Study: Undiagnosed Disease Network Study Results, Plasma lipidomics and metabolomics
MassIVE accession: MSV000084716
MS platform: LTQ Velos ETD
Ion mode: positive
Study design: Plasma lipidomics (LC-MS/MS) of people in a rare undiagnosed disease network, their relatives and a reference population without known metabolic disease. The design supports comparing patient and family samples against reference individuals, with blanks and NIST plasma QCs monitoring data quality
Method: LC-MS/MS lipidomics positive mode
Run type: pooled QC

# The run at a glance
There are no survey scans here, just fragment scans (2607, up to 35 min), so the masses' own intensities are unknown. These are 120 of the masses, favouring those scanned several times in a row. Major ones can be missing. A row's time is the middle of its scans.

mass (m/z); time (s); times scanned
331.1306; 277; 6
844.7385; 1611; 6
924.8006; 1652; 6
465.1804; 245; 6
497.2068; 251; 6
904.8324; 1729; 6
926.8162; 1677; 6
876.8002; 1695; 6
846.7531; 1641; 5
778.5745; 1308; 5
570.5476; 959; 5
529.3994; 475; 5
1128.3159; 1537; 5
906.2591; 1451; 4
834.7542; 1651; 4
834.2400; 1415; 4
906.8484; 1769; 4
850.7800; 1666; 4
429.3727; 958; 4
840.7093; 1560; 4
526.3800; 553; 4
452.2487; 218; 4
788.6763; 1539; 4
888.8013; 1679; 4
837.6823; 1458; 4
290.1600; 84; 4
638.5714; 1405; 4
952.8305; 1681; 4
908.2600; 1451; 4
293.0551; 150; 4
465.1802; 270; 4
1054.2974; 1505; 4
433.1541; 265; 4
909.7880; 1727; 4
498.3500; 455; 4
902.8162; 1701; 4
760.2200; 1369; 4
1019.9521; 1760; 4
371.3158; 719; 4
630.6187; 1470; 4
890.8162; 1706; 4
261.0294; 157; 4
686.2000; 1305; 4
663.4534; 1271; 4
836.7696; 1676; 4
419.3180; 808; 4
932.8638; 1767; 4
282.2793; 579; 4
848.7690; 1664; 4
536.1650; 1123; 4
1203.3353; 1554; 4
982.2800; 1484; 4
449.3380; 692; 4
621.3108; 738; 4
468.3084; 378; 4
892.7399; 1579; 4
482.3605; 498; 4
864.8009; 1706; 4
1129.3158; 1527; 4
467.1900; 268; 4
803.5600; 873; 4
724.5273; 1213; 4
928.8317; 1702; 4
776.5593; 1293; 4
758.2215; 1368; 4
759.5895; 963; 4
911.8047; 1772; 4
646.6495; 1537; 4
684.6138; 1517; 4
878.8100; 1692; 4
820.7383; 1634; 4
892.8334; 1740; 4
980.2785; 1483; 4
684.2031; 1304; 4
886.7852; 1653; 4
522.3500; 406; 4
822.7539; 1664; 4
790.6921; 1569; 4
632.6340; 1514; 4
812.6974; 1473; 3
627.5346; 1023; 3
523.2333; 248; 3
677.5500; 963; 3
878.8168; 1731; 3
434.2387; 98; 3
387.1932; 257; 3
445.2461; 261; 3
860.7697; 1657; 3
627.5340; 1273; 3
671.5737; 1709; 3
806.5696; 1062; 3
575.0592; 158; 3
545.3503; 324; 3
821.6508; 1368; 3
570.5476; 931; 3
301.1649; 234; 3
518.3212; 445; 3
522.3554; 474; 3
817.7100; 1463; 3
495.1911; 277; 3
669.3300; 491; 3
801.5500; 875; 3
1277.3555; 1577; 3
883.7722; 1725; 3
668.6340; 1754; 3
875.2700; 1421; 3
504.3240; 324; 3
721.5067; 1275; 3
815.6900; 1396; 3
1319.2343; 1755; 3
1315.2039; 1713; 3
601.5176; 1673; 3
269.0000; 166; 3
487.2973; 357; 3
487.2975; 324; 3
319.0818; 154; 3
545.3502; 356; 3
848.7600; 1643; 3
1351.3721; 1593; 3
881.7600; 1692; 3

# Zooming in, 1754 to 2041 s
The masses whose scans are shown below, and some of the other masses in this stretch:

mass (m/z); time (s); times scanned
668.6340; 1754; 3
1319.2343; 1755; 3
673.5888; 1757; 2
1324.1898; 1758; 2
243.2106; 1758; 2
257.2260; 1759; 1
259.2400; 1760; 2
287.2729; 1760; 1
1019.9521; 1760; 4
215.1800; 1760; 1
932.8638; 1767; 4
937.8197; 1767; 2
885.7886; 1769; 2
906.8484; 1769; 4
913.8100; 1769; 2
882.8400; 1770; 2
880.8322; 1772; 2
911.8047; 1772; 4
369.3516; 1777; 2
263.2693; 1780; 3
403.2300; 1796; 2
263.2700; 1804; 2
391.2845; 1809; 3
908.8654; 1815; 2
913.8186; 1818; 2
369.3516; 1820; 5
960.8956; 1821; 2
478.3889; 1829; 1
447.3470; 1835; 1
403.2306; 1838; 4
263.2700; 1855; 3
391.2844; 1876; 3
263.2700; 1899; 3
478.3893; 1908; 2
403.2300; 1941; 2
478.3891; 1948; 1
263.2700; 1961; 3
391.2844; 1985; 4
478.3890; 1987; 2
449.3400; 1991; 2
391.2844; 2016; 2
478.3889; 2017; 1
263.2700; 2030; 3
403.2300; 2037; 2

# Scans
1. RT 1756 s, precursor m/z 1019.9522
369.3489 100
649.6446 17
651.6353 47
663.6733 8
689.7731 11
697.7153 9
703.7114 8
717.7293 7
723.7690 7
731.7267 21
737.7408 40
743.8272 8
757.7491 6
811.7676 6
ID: Tentative composition C72H123O2+. A better scan would help confirm this.

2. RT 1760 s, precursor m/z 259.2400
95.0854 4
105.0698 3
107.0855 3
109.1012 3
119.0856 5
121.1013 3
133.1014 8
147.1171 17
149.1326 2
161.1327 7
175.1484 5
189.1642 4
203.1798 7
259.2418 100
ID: Fragments with one fitting formula: 109.1012 C8H13+, 105.0698 C8H9+, 95.0854 C7H11+.

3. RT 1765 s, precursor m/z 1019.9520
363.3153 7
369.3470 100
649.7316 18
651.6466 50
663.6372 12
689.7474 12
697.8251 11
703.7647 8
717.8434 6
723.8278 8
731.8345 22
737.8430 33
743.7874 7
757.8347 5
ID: Tentative composition C72H123O2+. A better scan would help confirm this.

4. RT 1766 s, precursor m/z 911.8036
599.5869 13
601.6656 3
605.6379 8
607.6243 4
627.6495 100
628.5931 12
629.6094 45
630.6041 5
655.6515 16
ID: Tentative composition C59H107O6+. A better scan would help confirm this.

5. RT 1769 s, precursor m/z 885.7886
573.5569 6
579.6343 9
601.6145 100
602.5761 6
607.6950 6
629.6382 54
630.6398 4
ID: The ion is C55H106NaO6+. A better scan would help confirm this.

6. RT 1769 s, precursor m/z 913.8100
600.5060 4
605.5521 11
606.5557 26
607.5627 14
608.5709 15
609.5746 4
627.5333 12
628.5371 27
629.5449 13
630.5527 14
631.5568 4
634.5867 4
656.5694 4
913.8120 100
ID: Tentative composition C57H108NaO6+. What was isolated is the M+2 isotope of that ion.

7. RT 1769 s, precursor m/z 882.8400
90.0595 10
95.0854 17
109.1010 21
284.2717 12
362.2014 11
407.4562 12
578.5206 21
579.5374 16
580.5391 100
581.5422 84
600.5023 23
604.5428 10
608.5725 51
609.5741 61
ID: Tentative composition C55H110NO6+. What was isolated is the M+2 isotope of that ion.

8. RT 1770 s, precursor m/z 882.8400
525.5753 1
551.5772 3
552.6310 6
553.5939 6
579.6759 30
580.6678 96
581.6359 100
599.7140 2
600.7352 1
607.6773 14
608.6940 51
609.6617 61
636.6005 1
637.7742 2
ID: Tentative composition C55H110NO6+. What was isolated is the M+2 isotope of that ion.

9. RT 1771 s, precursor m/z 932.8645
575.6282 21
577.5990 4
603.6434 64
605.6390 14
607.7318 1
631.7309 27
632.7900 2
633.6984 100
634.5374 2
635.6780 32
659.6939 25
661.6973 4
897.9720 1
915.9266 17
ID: Tentative composition C59H114NO6+.

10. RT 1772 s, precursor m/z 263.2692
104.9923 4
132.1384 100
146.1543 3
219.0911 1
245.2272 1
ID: Tentative composition C14H35N2O2+.
Peaks: 132.1384: C7H18NO+ loss of C7H17NO

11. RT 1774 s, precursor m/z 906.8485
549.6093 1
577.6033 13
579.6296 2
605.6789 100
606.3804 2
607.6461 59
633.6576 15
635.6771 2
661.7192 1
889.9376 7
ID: Tentative composition C57H112NO6+.

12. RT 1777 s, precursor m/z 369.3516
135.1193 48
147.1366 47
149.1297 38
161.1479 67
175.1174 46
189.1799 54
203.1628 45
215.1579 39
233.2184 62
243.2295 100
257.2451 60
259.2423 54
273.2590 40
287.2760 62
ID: The ion is C27H45+. A better scan would help confirm this. Much of the strong signal is not assigned to this ion.

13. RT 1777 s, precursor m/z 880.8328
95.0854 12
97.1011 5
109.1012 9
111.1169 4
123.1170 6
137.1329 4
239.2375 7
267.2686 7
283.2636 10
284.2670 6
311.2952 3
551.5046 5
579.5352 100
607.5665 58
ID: [M+NH4]+ of TG 52:0, C55H106O6 (rule-based lipid annotation).
Peaks: 607.5665: C39H75O4+; 579.5352: C37H71O4+; 551.5046: C35H67O4+; 283.2636: C18H35O2+; 267.2686: C18H35O+; 239.2375: C16H31O+; 123.1170: C9H15+; 111.1169: C8H15+; 109.1012: C8H13+; 97.1011: C7H13+; 95.0854: C7H11+

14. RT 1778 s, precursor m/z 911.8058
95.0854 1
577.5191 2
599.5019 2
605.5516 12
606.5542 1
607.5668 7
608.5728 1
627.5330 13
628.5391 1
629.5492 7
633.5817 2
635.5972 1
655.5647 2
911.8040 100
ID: Ion C57H108NaO6+, likely [M+Na]+ of C57H108O6; structure open. Class: Glycerolipids.
Peaks: 911.8040: precursor; 655.5647: C41H76NaO4+; 627.5330: C39H72NaO4+; 599.5019: C37H68NaO4+; 95.0854: C7H11+

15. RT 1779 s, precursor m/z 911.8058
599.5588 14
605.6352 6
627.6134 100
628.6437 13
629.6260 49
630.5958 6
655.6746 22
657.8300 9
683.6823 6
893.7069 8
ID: The ion is C57H108NaO6+. A better scan would help confirm this.

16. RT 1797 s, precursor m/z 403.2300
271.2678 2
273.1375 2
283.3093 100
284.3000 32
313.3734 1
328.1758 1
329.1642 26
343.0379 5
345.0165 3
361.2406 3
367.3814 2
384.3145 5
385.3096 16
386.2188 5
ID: Tentative composition C20H35O8+. A better scan would help confirm this.

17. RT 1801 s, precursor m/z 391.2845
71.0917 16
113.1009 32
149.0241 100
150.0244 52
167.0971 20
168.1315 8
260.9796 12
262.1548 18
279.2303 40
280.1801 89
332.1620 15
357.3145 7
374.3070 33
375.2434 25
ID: Tentative composition C24H39O4+.

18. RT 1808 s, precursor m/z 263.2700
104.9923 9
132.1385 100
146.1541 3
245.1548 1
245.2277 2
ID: Tentative composition C14H35N2O2+.
Peaks: 132.1385: C7H18NO+ loss of C7H17NO

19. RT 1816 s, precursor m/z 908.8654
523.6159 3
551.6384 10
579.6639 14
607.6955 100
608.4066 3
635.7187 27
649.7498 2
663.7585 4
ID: Tentative composition C57H114NO6+.

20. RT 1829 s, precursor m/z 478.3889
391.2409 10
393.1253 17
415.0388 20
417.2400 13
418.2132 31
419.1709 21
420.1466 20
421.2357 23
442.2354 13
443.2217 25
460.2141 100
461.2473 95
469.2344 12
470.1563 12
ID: Tentative composition C29H52NO4+.

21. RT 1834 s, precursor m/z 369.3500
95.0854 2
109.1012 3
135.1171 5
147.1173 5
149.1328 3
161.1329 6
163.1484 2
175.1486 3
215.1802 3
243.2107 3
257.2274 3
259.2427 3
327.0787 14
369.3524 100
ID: Tentative composition C27H45+.
Peaks: 369.3524: precursor; 259.2427: C19H31+ loss of C8H14; 257.2274: C19H29+ loss of C8H16; 243.2107: C18H27+ loss of C9H18; 215.1802: C16H23+ loss of C11H22; 175.1486: C13H19+ loss of C14H26; 163.1484: C12H19+; 161.1329: C12H17+; 149.1328: C11H17+; 147.1173: C11H15+; 135.1171: C10H15+; 109.1012: C8H13+; 95.0854: C7H11+

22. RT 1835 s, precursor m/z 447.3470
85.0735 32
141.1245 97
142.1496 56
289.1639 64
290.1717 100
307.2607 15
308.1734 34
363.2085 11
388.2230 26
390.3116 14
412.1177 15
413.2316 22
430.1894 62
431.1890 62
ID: Tentative composition C28H47O4+. A better scan would help confirm this. Much of the strong signal is not assigned to this ion.

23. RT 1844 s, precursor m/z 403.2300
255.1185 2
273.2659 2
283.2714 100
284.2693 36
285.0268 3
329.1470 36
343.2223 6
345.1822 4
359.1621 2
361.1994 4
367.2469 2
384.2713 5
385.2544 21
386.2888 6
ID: Tentative composition C20H35O8+. A better scan would help confirm this.

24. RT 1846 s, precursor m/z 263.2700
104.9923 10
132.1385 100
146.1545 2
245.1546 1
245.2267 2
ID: Tentative composition C14H35N2O2+.
Peaks: 132.1385: C7H18NO+ loss of C7H17NO

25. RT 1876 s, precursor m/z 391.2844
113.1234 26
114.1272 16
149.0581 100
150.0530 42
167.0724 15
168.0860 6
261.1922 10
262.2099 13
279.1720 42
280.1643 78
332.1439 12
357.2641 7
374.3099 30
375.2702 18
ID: Tentative composition C24H39O4+. A better scan would help confirm this. Much of the strong signal is not assigned to this ion.

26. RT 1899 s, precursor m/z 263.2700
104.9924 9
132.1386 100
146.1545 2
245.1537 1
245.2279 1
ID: Tentative composition C14H35N2O2+.
Peaks: 132.1386: C7H18NO+ loss of C7H17NO

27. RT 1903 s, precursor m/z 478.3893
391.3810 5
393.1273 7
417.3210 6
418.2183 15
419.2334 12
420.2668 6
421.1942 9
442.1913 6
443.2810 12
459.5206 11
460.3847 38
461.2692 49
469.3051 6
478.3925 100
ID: Tentative composition C29H52NO4+. A better scan would help confirm this.

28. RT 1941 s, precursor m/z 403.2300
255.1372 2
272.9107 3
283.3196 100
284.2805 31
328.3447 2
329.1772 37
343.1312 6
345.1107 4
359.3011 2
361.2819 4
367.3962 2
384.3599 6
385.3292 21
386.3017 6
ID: Tentative composition C20H35O8+. A better scan would help confirm this.

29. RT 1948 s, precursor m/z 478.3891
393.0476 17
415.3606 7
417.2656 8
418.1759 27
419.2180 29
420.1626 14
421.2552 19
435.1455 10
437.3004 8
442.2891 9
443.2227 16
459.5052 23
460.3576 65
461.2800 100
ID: Tentative composition C29H52NO4+. A better scan would help confirm this.

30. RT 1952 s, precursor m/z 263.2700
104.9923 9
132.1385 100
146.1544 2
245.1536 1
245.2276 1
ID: Tentative composition C14H35N2O2+.
Peaks: 132.1385: C7H18NO+ loss of C7H17NO

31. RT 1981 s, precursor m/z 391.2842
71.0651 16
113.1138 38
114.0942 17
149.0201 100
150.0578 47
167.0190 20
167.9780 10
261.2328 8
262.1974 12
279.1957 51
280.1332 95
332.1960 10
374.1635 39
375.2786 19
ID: Tentative composition C24H39O4+. Much of the strong signal is not assigned to this ion.

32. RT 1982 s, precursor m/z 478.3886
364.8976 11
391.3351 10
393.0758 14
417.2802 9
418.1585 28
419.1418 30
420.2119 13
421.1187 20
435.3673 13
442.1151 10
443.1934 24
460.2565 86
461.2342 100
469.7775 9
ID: Tentative composition C29H52NO4+. A better scan would help confirm this.

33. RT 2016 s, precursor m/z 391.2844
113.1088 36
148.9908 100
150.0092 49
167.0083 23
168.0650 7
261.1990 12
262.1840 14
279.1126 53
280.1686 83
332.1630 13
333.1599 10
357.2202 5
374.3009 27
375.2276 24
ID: Tentative composition C24H39O4+. A better scan would help confirm this.

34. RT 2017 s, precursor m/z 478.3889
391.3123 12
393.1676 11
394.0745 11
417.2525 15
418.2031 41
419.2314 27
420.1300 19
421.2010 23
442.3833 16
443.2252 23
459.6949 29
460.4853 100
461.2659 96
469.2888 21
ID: Tentative composition C29H52NO4+.

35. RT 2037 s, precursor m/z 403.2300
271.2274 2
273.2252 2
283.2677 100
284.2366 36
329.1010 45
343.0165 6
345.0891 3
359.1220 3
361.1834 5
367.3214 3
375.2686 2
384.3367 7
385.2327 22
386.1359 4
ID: Tentative composition C20H35O8+. A better scan would help confirm this.

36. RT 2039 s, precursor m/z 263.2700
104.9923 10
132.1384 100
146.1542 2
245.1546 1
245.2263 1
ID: Tentative composition C14H35N2O2+.
Peaks: 132.1384: C7H18NO+ loss of C7H17NO

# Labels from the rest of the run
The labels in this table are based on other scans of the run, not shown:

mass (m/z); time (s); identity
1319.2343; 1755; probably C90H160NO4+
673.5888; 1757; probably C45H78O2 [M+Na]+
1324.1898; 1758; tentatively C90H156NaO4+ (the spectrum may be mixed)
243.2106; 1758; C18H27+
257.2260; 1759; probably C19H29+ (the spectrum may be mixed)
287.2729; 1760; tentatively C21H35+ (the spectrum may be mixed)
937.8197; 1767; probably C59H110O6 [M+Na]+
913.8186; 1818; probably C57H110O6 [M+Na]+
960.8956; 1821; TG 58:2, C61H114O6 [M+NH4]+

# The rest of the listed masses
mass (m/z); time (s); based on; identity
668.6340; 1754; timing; probably [M+NH4]+ of the molecule that gives 673.5888 (C45H78O2)
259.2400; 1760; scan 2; unknown
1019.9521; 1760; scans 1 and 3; tentatively C72H123O2+
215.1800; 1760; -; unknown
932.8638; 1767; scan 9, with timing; probably [M+NH4]+ of the molecule that gives 937.8197 (C59H110O6)
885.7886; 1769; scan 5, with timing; probably [M+Na]+ of the molecule that gives 880.8322 (TG 52:0)
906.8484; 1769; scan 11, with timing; probably [M+NH4]+ of the molecule that gives 911.8047 (C57H108O6)
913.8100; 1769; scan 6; perhaps an isotope peak of C57H108NaO6+
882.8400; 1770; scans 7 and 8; perhaps an isotope peak of C55H110NO6+
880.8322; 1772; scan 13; TG 52:0, C55H106O6 [M+NH4]+
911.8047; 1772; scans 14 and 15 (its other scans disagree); probably C57H108O6 [M+Na]+
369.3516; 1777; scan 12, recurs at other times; probably C27H45+ (the spectrum may be mixed) (perhaps background, or a peak's tail)
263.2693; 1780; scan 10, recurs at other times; tentatively C14H35N2O2+ (perhaps background, or a peak's tail)
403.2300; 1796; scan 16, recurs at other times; tentatively C20H35O8+ (perhaps background, or a peak's tail)
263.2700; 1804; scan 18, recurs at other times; tentatively C14H35N2O2+ (perhaps background, or a peak's tail)
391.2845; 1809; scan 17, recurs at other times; tentatively C24H39O4+ (perhaps background, or a peak's tail)
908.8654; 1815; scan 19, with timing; probably [M+NH4]+ of the molecule that gives 913.8186 (C57H110O6)
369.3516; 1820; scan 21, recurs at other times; tentatively C27H45+ (perhaps background, or a peak's tail)
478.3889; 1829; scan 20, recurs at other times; tentatively C29H52NO4+ (perhaps background, or a peak's tail)
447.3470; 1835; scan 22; tentatively C28H47O4+ (the spectrum may be mixed)
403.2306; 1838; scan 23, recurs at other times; tentatively C20H35O8+ (perhaps background, or a peak's tail)
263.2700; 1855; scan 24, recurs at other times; tentatively C14H35N2O2+ (perhaps background, or a peak's tail)
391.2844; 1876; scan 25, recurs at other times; tentatively C24H39O4+ (the spectrum may be mixed) (perhaps background, or a peak's tail)
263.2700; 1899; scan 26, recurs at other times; tentatively C14H35N2O2+ (perhaps background, or a peak's tail)
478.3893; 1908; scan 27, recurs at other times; tentatively C29H52NO4+ (perhaps background, or a peak's tail)
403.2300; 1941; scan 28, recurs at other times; tentatively C20H35O8+ (perhaps background, or a peak's tail)
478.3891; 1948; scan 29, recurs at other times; tentatively C29H52NO4+ (perhaps background, or a peak's tail)
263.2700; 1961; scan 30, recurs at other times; tentatively C14H35N2O2+ (perhaps background, or a peak's tail)
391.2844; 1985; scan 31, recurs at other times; tentatively C24H39O4+ (the spectrum may be mixed) (perhaps background, or a peak's tail)
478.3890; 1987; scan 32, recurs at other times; tentatively C29H52NO4+ (perhaps background, or a peak's tail)
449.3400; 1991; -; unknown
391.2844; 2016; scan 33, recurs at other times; tentatively C24H39O4+ (perhaps background, or a peak's tail)
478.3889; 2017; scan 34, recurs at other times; tentatively C29H52NO4+ (perhaps background, or a peak's tail)
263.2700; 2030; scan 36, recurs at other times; tentatively C14H35N2O2+ (perhaps background, or a peak's tail)
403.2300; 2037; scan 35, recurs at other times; tentatively C20H35O8+ (perhaps background, or a peak's tail)

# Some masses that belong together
- At 1757 s, 2 masses probably come from one molecule, C45H78O2: 673.5888 [M+Na]+ and 668.6340 [M+NH4]+.
- At 1767 s, 2 masses probably come from one molecule, C59H110O6: 937.8197 [M+Na]+ and 932.8638 [M+NH4]+.
- At 1772 s, 2 masses probably come from one molecule, TG 52:0 (C55H106O6): 880.8322 [M+NH4]+ and 885.7886 [M+Na]+.
- At 1772 s, 2 masses probably come from one molecule, C57H108O6: 911.8047 [M+Na]+ and 906.8484 [M+NH4]+.
- At 1818 s, 2 masses probably come from one molecule, C57H110O6: 913.8186 [M+Na]+ and 908.8654 [M+NH4]+.